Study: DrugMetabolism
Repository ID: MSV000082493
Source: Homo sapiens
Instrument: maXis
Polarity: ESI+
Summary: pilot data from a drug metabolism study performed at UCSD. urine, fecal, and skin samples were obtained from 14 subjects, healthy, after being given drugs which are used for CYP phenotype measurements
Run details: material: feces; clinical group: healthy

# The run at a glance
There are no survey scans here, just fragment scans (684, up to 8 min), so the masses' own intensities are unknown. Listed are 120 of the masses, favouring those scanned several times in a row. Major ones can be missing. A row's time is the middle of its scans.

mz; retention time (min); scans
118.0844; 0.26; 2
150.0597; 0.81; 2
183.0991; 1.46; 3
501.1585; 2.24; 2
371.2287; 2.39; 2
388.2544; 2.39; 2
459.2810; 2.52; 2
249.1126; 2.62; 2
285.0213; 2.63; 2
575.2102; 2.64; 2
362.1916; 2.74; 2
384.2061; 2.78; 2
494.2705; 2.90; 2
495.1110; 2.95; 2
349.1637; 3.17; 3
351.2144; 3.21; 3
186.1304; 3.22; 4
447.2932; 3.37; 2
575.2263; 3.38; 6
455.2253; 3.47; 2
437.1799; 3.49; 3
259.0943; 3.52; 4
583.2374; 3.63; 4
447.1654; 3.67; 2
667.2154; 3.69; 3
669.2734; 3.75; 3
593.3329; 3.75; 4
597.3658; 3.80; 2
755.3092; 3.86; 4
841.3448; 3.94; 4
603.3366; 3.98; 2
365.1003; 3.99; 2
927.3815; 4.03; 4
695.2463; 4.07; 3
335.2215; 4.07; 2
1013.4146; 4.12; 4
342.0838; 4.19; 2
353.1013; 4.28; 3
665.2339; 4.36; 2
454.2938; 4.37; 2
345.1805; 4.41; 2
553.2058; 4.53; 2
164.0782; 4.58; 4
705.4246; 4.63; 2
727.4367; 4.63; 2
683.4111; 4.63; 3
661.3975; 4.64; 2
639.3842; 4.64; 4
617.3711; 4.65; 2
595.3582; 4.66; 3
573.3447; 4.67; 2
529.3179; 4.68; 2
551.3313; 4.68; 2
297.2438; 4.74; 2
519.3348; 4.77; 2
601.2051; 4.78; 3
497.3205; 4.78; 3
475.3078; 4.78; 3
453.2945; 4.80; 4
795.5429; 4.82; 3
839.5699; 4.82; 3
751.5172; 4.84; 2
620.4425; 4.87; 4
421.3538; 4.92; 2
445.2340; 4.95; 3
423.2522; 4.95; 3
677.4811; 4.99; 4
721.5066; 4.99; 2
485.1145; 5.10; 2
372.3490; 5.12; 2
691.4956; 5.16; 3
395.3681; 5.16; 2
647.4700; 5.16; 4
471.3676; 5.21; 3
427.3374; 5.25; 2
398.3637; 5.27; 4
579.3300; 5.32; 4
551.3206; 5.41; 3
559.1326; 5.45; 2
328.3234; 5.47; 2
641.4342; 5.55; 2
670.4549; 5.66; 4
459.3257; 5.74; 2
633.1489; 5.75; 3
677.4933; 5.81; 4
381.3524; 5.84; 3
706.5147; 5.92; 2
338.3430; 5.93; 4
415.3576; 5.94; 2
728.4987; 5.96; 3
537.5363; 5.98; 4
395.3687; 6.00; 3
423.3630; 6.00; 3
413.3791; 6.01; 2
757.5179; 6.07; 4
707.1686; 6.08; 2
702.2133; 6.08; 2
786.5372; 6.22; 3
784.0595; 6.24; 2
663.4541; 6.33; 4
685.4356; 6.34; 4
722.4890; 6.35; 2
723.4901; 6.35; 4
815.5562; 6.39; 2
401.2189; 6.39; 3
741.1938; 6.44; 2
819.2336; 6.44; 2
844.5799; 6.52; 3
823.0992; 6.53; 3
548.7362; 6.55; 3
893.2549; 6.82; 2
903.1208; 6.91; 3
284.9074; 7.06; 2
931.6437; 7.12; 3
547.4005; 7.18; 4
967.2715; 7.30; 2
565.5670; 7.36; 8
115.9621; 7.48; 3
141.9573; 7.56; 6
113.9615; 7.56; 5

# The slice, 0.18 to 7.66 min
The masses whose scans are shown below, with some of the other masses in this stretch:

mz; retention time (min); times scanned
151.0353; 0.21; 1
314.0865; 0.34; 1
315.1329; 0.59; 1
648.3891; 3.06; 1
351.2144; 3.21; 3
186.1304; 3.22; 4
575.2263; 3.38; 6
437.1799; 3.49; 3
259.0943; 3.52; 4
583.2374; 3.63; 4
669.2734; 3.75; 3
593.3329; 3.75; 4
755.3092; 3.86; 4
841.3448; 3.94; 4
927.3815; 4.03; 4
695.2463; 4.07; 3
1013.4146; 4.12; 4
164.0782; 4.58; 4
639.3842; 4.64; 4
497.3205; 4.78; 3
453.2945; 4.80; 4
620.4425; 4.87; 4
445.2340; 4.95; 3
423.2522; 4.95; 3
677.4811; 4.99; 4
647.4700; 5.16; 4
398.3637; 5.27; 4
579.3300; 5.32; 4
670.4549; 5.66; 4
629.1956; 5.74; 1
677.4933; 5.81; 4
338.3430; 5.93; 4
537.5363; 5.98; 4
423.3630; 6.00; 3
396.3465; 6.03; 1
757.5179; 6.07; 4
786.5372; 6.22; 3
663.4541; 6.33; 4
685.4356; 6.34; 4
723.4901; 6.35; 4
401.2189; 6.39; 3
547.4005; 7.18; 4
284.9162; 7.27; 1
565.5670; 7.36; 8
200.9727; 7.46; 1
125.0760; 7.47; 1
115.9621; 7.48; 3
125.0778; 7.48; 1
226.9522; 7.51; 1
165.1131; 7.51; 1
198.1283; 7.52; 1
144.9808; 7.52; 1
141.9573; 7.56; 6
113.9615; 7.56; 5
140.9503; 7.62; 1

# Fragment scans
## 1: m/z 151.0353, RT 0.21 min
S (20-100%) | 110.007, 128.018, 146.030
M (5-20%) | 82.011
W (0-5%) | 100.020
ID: Probably not a sample metabolite as such: magnesium adduct ion, MgC5H7N2O2+. Confidence 0.56.

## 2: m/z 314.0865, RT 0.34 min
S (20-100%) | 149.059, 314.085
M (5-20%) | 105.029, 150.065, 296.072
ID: Formula candidates: C11H17NNaO8+, score 0.13. Losses from the precursor: H2O to 296.072.

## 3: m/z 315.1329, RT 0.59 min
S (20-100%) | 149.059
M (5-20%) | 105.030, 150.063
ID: Formula candidates: C17H19N2O4+, score 0.65. If right, neutral C17H18N2O4, [M+H]+. Assuming C17H19N2O4+: fragments: 149.059 C9H9O2+, 105.030 C2H5N2O3+.

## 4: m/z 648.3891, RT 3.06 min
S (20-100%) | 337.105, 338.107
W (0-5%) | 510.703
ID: Formula candidates: C39H54NO7+, score 0.10.

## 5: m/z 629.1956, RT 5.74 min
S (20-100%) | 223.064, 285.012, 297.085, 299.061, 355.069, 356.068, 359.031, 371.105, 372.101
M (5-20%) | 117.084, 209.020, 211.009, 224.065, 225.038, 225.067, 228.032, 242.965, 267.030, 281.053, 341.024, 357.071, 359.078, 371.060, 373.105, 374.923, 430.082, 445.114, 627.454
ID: Tentative composition C27H34NO16+. What was isolated is the M+1 isotope of that ion. Confidence 0.54.

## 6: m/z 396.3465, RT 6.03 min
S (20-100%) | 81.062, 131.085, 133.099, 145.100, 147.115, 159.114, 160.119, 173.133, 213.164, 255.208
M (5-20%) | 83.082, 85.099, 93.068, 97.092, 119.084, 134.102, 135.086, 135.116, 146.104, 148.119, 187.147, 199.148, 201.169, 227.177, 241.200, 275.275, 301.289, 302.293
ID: Tentative composition C24H46NO3+. Confidence 0.53.
Annotated peaks: 119.084 C9H11+; 131.085 C10H11+; 133.099 C10H13+; 135.116 C10H15+; 145.100 C11H13+; 147.115 C11H15+; 159.114 C12H15+; 173.133 C13H17+; 187.147 C14H19+; 199.148 C15H19+; 213.164 C16H21+; 301.289 C22H37+

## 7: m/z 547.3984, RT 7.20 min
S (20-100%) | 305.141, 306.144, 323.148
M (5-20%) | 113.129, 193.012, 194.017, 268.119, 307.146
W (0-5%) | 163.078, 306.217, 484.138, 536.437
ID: The ion is C33H55O6+. A better scan would help confirm this.

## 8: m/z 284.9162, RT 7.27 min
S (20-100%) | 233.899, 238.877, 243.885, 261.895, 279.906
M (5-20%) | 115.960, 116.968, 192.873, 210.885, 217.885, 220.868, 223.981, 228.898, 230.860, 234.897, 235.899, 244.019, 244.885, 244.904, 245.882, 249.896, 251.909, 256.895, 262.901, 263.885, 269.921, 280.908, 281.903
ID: Likely inorganic or metal-containing ion. Confidence 0.80.

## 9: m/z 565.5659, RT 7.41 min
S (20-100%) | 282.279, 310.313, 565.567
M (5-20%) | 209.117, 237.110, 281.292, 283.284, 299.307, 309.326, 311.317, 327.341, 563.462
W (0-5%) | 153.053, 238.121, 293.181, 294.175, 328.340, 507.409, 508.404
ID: Likely N-[2-(hexadecanoylamino)ethyl]octadecanamide, CCCCCCCCCCCCCCCCCC(=O)NCCNC(=O)CCCCCCCCCCCCCCC or a close isomer (C36H72N2O2, [M+H]+).

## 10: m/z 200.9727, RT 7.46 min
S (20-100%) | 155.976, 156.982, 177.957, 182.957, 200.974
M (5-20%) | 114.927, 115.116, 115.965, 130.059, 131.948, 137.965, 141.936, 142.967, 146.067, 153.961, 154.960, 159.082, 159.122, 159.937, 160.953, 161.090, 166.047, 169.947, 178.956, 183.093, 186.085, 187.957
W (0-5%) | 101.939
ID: Likely inorganic or metal-containing ion. A better scan would help confirm this. Confidence 0.78.

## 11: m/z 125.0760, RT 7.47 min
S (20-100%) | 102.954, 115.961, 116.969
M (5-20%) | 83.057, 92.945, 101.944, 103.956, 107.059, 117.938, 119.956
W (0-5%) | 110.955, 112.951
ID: Likely inorganic or metal-containing ion. Confidence 0.80.

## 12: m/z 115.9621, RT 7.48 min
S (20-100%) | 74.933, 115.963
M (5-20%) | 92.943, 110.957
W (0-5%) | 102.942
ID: Likely inorganic or metal-containing ion. A better scan would help confirm this. Confidence 0.71.

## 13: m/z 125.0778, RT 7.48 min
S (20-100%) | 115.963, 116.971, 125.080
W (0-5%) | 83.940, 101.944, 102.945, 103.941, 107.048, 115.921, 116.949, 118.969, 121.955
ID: Likely inorganic or metal-containing ion. Confidence 0.80.

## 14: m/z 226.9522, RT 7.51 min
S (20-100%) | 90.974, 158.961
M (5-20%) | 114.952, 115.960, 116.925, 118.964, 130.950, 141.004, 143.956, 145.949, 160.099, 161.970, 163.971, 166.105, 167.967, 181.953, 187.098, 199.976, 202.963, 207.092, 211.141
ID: Likely salt cluster ion. A better scan would help confirm this. Confidence 0.95.

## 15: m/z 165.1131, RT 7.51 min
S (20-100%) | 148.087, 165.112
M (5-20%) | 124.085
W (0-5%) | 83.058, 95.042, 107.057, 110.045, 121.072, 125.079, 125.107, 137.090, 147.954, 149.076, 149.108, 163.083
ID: The ion is C8H13N4+. A better scan would help confirm this. Confidence 0.98.
Annotated peaks: 83.058 C4H7N2+ (C4H6N2 lost); 124.085 C6H10N3+ (C2H3N lost); 125.107 C7H13N2+ (CN2 lost); 148.087 C8H10N3+ (NH3 lost); 165.112 precursor

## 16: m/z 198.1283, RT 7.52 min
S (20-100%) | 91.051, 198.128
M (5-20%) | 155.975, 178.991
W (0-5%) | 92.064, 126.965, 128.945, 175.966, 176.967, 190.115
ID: The ion is C14H16N+. A better scan would help confirm this. Some main peaks are unassigned, so the spectrum may be mixed.

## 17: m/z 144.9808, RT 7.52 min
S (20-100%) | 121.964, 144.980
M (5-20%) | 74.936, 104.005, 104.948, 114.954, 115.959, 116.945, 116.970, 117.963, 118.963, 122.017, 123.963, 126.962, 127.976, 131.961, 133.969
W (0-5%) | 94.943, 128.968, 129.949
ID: Likely inorganic or metal-containing ion. A better scan would help confirm this. Confidence 0.78.

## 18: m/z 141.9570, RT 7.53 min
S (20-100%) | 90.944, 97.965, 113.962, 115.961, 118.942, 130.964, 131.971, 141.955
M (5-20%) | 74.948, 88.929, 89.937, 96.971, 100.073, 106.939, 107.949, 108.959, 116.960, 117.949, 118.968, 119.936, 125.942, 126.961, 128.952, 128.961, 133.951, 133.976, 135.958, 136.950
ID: Likely inorganic or metal-containing ion. Confidence 0.80.

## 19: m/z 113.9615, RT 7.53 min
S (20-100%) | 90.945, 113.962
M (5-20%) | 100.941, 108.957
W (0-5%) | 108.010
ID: Likely inorganic or metal-containing ion. Confidence 0.80.

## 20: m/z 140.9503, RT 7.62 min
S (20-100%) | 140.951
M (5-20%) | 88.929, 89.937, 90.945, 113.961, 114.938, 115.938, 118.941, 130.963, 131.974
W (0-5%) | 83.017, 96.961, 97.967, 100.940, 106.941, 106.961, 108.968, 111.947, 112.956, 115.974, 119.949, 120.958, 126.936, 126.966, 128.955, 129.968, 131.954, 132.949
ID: Likely inorganic or metal-containing ion. A better scan would help confirm this. Confidence 0.75.

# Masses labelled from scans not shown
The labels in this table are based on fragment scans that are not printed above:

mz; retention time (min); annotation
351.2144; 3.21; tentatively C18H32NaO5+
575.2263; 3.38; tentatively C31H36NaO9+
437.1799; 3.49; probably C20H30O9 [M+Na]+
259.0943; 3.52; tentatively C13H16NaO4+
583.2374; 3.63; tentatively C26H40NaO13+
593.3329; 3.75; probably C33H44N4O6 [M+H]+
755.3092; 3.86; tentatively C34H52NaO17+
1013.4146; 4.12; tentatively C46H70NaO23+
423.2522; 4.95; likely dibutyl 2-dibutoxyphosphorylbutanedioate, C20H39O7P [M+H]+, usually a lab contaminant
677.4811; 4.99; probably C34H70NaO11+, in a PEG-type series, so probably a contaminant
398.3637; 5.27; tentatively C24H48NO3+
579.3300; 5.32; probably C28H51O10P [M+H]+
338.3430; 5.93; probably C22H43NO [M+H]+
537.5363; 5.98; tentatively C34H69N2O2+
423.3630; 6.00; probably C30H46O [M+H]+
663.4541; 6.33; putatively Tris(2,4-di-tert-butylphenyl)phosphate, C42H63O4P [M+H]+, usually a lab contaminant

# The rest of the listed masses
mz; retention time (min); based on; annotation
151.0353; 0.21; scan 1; probably a magnesium adduct ion
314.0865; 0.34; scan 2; not assigned
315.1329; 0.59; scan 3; not assigned
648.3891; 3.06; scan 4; not assigned
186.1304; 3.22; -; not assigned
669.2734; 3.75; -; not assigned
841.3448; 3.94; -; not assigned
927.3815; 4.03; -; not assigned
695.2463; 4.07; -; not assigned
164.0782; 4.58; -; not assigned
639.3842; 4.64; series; likely an ethoxylated polymer, one of a series with steps of C2H4O
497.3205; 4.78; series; likely an ethoxylated polymer, one of a series with steps of C2H4O
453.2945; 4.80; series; likely an ethoxylated polymer, one of a series with steps of C2H4O
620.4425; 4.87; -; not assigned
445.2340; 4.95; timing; probably [M+Na]+ of the molecule that gives 423.2522 (likely dibutyl 2-dibutoxyphosphorylbutanedioate), usually a lab contaminant
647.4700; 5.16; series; likely an ethoxylated polymer, one of a series with steps of C2H4O
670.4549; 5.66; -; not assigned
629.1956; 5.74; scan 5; perhaps an isotope peak of C27H34NO16+
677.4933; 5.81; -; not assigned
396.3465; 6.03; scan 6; tentatively C24H46NO3+
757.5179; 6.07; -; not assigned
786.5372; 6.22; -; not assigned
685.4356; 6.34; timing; probably [M+Na]+ of the molecule that gives 663.4541 (putatively Tris(2,4-di-tert-butylphenyl)phosphate), usually a lab contaminant
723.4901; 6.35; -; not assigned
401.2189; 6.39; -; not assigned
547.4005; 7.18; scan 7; probably C33H55O6+
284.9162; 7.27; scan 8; probably an inorganic or metal-containing ion
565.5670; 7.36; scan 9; likely N-[2-(hexadecanoylamino)ethyl]octadecanamide or an isomer, C36H72N2O2 [M+H]+, usually a lab contaminant
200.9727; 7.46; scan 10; probably an inorganic or metal-containing ion
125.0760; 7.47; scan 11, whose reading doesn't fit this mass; not assigned
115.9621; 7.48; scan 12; probably an inorganic or metal-containing ion
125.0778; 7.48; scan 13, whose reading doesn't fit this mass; not assigned
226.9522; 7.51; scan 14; probably a salt cluster ion
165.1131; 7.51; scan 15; probably C8H13N4+
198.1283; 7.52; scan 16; probably C14H16N+ (the spectrum may be mixed)
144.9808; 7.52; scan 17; probably an inorganic or metal-containing ion
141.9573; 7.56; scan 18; probably an inorganic or metal-containing ion
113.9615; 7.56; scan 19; probably an inorganic or metal-containing ion
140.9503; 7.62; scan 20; probably an inorganic or metal-containing ion

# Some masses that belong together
- At 4.95 min, 2 masses probably come from one molecule, likely dibutyl 2-dibutoxyphosphorylbutanedioate (C20H39O7P), usually a lab contaminant: 423.2522 [M+H]+ and 445.2340 [M+Na]+.
- At 6.33 min, 2 masses probably come from one molecule, putatively Tris(2,4-di-tert-butylphenyl)phosphate (C42H63O4P), usually a lab contaminant: 663.4541 [M+H]+ and 685.4356 [M+Na]+.